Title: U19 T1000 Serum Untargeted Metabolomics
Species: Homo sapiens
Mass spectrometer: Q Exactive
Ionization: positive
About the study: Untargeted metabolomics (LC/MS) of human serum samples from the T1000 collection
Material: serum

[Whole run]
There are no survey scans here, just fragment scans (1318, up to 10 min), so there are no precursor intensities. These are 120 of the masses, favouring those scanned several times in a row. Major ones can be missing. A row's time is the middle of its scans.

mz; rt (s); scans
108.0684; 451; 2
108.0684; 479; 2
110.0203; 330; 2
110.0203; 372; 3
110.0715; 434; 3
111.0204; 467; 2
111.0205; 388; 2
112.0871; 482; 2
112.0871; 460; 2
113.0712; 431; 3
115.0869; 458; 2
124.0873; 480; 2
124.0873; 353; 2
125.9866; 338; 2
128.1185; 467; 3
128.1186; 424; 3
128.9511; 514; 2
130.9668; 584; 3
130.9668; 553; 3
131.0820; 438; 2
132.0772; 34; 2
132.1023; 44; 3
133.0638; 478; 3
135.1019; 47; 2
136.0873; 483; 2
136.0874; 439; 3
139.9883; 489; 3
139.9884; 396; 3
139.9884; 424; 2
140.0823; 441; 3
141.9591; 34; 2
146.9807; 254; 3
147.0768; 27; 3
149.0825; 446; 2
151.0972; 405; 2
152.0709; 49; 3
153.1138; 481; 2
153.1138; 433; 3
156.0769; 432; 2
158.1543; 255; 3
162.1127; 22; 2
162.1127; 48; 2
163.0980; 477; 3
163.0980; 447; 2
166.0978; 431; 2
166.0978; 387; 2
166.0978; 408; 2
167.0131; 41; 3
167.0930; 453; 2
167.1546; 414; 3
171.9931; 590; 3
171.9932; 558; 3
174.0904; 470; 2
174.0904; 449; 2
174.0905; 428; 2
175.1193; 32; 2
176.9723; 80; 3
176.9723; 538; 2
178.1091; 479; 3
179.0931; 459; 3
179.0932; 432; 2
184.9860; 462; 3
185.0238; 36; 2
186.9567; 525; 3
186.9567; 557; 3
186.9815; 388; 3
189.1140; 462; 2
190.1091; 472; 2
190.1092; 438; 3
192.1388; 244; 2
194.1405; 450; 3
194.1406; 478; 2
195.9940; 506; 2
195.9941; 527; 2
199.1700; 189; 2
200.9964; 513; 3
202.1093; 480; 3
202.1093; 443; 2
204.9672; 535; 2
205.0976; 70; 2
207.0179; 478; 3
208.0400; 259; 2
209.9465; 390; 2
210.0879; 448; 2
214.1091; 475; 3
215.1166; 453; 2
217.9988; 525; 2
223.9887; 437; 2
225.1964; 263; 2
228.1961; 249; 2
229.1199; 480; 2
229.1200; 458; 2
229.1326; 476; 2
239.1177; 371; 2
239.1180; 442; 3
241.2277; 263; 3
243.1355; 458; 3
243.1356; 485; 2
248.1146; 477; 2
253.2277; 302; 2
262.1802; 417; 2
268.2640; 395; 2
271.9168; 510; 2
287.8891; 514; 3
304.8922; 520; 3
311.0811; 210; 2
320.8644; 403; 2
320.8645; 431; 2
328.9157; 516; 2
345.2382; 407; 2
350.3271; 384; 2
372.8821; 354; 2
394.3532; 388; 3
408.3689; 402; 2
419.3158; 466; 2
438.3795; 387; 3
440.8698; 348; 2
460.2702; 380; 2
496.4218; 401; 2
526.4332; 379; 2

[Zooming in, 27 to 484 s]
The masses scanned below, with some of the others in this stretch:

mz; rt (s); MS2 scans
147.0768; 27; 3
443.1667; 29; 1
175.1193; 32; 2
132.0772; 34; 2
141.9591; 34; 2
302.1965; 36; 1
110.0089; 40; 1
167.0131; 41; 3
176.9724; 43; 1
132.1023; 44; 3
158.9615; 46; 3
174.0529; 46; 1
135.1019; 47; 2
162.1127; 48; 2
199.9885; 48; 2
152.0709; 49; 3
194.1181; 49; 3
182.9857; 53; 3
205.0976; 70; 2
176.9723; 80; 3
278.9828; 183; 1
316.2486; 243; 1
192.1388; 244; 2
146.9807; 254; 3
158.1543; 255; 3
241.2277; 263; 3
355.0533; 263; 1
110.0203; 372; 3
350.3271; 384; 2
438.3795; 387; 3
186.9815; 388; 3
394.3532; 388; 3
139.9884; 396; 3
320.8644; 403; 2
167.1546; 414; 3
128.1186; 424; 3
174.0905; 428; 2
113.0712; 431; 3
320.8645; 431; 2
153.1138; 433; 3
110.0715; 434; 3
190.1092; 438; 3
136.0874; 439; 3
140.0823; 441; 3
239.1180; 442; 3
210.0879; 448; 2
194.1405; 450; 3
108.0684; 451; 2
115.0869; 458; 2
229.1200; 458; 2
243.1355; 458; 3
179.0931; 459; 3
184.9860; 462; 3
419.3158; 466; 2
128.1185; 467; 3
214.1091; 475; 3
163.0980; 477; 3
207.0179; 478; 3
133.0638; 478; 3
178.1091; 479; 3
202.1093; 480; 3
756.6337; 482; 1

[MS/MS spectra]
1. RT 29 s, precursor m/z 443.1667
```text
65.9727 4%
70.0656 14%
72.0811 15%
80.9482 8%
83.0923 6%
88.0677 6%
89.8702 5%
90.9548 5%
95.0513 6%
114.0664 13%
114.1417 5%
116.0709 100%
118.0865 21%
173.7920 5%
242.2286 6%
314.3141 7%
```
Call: Tentative formulas, best first: C19H27N2O10+ 0.30. Fragments with one fitting formula: 118.0865 C5H12NO2+, 116.0709 C5H10NO2+, 114.0664 C4H8N3O+, 72.0811 C4H10N+, 70.0656 C4H8N+.

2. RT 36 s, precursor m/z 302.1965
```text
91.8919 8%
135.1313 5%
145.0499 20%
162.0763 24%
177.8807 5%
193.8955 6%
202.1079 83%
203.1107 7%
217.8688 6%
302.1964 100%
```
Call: [M+H]+ of C15H27NO5, probably CC1(C)CC(O)CC(C)(C)N1CCOC(=O)CCC(=O)O. (p = 0.71).
Peaks:
145.0499 C6H9O4+ (*CCOC(=O)CCC(=O)O)
162.0763 C6H12NO4+
202.1079 C9H16NO4+
302.1964 precursor
Ranked candidates for C15H27NO5 [M+H]+:
0.71 CC1(C)CC(O)CC(C)(C)N1CCOC(=O)CCC(=O)O
0.29 other

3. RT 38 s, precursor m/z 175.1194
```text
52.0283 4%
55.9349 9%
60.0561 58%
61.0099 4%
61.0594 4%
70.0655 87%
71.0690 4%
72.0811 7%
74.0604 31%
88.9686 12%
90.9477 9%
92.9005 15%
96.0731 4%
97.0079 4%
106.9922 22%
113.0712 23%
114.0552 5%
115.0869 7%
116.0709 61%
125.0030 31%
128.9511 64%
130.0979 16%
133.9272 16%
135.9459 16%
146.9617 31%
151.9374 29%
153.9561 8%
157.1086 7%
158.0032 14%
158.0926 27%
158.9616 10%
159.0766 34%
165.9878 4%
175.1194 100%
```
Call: [M+H]+ of C6H14N4O2, probably Arginine, NC(N)=NCCCC(N)C(=O)O.

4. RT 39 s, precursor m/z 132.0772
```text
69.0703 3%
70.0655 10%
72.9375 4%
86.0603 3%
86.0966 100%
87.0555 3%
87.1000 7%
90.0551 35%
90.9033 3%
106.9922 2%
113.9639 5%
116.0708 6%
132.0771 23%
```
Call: Ion formula C4H10N3O2+; adduct and structure open. Some main peaks are unassigned, so the spectrum may be mixed.

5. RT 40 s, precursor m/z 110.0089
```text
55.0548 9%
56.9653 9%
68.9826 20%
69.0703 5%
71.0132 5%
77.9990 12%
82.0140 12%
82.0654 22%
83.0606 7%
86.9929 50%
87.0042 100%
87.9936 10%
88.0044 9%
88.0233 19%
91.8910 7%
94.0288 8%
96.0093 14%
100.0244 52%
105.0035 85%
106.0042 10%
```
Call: Likely magnesium adduct ion: MgC3H4NO2+. (p = 0.96)

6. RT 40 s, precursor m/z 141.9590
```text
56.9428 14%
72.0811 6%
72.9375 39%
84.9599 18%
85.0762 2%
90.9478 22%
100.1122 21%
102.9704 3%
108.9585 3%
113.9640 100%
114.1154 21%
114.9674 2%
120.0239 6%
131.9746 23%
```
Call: Reads as inorganic or metal-containing ion. (p = 0.80)

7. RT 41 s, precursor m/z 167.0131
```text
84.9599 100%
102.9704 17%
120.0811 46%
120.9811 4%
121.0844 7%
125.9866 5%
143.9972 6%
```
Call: Likely calcium adduct ion: CaC5H7N2O2+. (p = 0.86)

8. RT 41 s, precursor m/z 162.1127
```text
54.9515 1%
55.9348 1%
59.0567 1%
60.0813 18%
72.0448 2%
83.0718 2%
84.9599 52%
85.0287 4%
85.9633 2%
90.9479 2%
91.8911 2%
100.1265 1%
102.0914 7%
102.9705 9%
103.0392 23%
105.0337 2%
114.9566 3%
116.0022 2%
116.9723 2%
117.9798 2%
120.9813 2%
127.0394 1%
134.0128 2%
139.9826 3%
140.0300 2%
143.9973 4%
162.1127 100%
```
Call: Ion formula C7H16NO3+; adduct and structure open.

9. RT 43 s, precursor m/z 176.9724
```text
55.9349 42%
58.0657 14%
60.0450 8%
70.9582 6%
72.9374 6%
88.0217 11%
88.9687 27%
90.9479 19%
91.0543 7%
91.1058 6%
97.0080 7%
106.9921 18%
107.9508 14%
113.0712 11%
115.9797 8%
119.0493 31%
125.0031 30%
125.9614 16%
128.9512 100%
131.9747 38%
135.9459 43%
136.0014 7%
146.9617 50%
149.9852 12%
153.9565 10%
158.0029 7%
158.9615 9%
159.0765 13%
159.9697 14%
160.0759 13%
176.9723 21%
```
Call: Reads as inorganic or metal-containing ion. (p = 0.80)

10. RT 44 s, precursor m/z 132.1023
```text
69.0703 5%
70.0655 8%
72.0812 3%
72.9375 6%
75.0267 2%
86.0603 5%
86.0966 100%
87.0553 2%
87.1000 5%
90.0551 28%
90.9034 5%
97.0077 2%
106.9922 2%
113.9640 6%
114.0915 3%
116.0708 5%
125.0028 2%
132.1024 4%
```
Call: Tentatively Leucine, CC(C)CC(N)C(=O)O or a related isomer (C6H13NO2, [M+H]+). (p = 0.68). Likely class: Carboxylic acids and derivatives.
Peaks:
69.0703 C5H9+ (loss of CH5NO2)
70.0655 C4H8N+ (loss of C2H6O2)
86.0603 C4H8NO+ (loss of C2H6O)
86.0966 C5H12N+ (loss of CH2O2)
90.0551 C3H8NO2+ (loss of C3H6)
116.0708 C5H10NO2+ (loss of CH4)
132.1024 precursor

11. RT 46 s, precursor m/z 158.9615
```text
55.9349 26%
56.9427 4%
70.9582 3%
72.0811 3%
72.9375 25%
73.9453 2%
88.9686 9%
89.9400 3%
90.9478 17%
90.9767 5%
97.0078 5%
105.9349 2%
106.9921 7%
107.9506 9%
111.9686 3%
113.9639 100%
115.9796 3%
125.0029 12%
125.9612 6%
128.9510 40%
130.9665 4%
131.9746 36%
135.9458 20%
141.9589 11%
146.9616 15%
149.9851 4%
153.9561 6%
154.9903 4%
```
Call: Reads as salt cluster ion. (p = 0.80)

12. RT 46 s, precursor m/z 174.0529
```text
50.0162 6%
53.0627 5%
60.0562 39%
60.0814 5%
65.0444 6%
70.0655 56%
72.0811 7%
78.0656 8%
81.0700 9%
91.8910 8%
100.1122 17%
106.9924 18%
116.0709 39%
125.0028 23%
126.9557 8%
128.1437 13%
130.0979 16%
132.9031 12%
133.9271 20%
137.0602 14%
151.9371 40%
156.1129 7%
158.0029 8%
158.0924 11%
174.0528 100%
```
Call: Ion formula C8H9NNaO2+; adduct and structure open. This ion alone may not settle the call.

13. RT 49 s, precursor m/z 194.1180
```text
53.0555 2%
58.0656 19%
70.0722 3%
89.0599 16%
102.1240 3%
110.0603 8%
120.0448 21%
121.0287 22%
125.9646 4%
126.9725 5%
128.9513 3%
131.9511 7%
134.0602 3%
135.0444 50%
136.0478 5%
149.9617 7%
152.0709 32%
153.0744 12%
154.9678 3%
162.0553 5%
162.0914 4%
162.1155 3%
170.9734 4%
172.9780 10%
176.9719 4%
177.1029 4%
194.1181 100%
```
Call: Ion C11H16NO2+, likely [M+H]+ of C11H15NO2; structure open. (p = 0.86).
Peaks:
58.0656 C3H8N+
110.0603 C6H8NO+ (loss of C5H8O)
120.0448 C7H6NO+ (loss of C4H10O)
121.0287 C7H5O2+ (loss of C4H11N)
134.0602 C8H8NO+ (loss of C3H8O)
135.0444 C8H7O2+ (loss of C3H9N)
152.0709 C8H10NO2+ (loss of C3H6)
162.0914 C10H12NO+ (loss of CH4O)
194.1181 precursor
Ranked candidates:
0.13 isoproterenol, CC(C)NCC(O)c1ccc(O)c(O)c1 as [M+H-H2O]+
0.04 methyl 4-propan-2-yloxybenzenecarboximidate, COC(=N)c1ccc(OC(C)C)cc1 as [M+H]+
0.03 1,3-Benzodioxolylbutanamine, CCC(N)Cc1ccc2c(c1)OCO2 as [M+H]+
0.80 other

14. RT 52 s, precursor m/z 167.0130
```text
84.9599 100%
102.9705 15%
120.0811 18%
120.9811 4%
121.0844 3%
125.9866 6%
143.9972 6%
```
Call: Likely calcium adduct ion: CaC5H7N2O2+. (p = 0.86)

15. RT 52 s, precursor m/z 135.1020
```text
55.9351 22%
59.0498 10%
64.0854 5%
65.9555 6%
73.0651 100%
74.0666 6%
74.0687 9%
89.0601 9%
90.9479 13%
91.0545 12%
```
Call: [M+H]+ of C6H14O3, probably 2-(2-Ethoxyethoxy)ethanol, CCOCCOCCO. (p = 0.81). Likely class: Organooxygen compounds.
Peaks:
59.0498 C3H7O+ (loss of C3H8O2)
73.0651 C4H9O+ (*CCOCC)
89.0601 C4H9O2+ (loss of C2H6O)
Ranked candidates for C6H14O3 [M+H]+:
0.81 2-(2-Ethoxyethoxy)ethanol, CCOCCOCCO
0.19 other

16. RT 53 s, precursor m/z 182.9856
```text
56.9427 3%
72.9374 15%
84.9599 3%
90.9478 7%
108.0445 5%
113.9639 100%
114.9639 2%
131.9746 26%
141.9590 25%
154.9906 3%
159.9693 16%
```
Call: Reads as inorganic or metal-containing ion. (p = 0.80)

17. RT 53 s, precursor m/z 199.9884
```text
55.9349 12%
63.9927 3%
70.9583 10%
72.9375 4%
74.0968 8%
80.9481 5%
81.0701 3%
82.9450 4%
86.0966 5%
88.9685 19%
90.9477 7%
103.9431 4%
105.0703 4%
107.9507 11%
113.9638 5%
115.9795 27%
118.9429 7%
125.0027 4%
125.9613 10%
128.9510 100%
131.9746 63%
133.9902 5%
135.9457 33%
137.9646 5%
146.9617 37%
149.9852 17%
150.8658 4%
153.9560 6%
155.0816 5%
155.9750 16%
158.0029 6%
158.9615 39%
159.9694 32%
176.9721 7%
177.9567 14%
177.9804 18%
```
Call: Reads as inorganic or metal-containing ion. (p = 0.80)

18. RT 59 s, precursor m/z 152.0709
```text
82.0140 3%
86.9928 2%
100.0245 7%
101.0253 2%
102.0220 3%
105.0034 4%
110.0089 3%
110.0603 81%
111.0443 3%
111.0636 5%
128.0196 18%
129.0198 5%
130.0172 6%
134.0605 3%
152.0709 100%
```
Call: Best structure, with high confidence: Acetaminophen, CC(=O)Nc1ccc(O)cc1 (C8H9NO2, [M+H]+). (p = 0.95).
Peaks:
110.0603 C6H8NO+ (loss of C2H2O)
152.0709 precursor
Ranked candidates for C8H9NO2 [M+H]+:
0.95 Acetaminophen, CC(=O)Nc1ccc(O)cc1
0.05 other

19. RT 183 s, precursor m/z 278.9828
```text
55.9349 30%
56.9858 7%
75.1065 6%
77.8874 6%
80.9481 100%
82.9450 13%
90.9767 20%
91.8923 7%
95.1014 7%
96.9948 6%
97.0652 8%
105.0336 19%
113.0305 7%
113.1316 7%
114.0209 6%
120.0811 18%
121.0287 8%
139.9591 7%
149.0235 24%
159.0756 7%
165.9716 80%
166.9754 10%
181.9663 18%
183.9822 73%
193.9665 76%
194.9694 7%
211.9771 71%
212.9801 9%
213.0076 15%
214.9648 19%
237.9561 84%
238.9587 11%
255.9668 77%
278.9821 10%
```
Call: Reads as inorganic or metal-containing ion. (p = 0.80)

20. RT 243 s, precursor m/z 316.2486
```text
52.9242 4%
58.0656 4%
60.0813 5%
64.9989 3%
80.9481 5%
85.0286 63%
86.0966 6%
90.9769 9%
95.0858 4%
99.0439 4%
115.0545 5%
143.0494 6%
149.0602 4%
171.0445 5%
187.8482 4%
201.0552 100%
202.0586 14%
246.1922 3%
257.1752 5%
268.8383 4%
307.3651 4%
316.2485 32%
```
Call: Lipid: CAR 10:0 (C17H33NO4, [M+H]+).
Peaks:
60.0813 C3H10N+
85.0286 C4H5O2+
86.0966 C5H12N+
95.0858 C7H11+
115.0545 C9H7+
149.0602 C9H9O2+
257.1752 C14H25O4+ (loss of C3H9N)
316.2485 precursor

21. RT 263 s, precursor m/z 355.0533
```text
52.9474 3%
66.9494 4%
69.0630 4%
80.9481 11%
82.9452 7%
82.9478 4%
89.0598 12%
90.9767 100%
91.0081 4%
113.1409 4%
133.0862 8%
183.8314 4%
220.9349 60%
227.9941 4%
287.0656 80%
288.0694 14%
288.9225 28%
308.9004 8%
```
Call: Fragments with one fitting formula: 133.0862 C6H13O3+, 89.0598 C4H9O2+.

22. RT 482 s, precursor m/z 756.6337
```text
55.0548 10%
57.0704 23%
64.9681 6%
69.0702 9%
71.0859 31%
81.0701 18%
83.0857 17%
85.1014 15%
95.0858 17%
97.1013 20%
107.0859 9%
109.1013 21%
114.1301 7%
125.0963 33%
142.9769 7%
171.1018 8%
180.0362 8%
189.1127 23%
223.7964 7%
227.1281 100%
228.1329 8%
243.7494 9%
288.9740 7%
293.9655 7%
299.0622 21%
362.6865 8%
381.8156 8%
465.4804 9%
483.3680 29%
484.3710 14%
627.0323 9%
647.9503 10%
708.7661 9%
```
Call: Ion C44H86NO8+, likely [M+NH4]+ of C44H82O8; structure open. (p = 0.94). Likely class: Glycerolipids.
Peaks:
55.0548 C4H7+
57.0704 C4H9+
69.0702 C5H9+
71.0859 C5H11+
81.0701 C6H9+
83.0857 C6H11+
85.1014 C6H13+
95.0858 C7H11+
97.1013 C7H13+
107.0859 C8H11+
109.1013 C8H13+
125.0963 C8H13O+
171.1018 C9H15O3+
189.1127 C9H17O4+
227.1281 C12H19O4+
483.3680 C28H51O6+
Ranked candidates for C44H82O8 [M+NH4]+:
0.05 CCCCCCCCCCCCCCCC(=O)OCC(COC(=O)CCCCCCCCCCCCCCC)OC(=O)CC(C)CCC(C)C(=O)O
0.95 other

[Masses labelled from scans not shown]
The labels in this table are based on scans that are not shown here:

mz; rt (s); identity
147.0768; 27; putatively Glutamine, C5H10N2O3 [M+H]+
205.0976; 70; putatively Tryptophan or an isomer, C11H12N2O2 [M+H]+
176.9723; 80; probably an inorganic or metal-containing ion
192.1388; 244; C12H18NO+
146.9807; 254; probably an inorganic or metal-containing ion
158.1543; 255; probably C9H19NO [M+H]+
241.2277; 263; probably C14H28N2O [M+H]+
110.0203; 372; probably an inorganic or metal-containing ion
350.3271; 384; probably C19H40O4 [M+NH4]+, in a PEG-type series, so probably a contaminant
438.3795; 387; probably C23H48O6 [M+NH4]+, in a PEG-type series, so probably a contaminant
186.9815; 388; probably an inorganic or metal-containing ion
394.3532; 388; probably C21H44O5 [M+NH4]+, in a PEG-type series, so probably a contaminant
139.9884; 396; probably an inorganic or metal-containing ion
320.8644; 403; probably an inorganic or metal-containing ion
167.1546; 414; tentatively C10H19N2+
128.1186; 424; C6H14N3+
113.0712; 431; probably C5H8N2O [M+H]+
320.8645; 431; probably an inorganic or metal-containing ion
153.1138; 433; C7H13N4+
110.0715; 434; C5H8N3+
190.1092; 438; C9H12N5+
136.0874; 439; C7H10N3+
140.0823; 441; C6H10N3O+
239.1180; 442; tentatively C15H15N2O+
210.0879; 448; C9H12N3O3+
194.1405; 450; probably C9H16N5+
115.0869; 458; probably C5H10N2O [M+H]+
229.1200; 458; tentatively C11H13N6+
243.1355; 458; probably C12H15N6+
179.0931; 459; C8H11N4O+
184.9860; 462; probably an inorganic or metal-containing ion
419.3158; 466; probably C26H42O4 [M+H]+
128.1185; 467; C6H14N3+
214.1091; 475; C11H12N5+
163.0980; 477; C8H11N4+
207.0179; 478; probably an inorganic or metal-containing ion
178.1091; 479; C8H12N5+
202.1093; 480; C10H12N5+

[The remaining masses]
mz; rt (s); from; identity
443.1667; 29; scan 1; unknown
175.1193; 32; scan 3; likely Arginine, C6H14N4O2 [M+H]+
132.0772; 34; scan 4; probably C4H10N3O2+ (the spectrum may be mixed)
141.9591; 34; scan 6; probably an inorganic or metal-containing ion
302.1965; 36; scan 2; likely CC1(C)CC(O)CC(C)(C)N1CCOC(=O)CCC(=O)O, C15H27NO5 [M+H]+, usually a lab contaminant
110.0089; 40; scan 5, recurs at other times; probably a magnesium adduct ion (perhaps background, or a peak's tail)
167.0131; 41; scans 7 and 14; probably a calcium adduct ion
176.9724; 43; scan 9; probably an inorganic or metal-containing ion
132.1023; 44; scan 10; tentatively Leucine or an isomer, C6H13NO2 [M+H]+
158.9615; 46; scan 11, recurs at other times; probably a salt cluster ion (perhaps background, or a peak's tail)
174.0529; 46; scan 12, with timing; probably [M+Na]+ of the molecule that gives 152.0709 (Acetaminophen)
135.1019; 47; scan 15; likely 2-(2-Ethoxyethoxy)ethanol, C6H14O3 [M+H]+, usually a lab contaminant
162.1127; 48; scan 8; probably C7H16NO3+
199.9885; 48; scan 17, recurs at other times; probably an inorganic or metal-containing ion (perhaps background, or a peak's tail)
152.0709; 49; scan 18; Acetaminophen, C8H9NO2 [M+H]+
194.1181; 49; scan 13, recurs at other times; probably C11H15NO2 [M+H]+ (perhaps background, or a peak's tail)
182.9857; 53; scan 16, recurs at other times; probably an inorganic or metal-containing ion (perhaps background, or a peak's tail)
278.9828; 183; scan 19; probably an inorganic or metal-containing ion
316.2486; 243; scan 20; CAR 10:0, C17H33NO4 [M+H]+
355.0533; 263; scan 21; unknown
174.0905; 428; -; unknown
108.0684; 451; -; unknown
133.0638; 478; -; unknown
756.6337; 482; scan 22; probably C44H82O8 [M+NH4]+

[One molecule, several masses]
- At 49 s, 2 masses probably come from one molecule, Acetaminophen (C8H9NO2): 152.0709 [M+H]+ and 174.0529 [M+Na]+.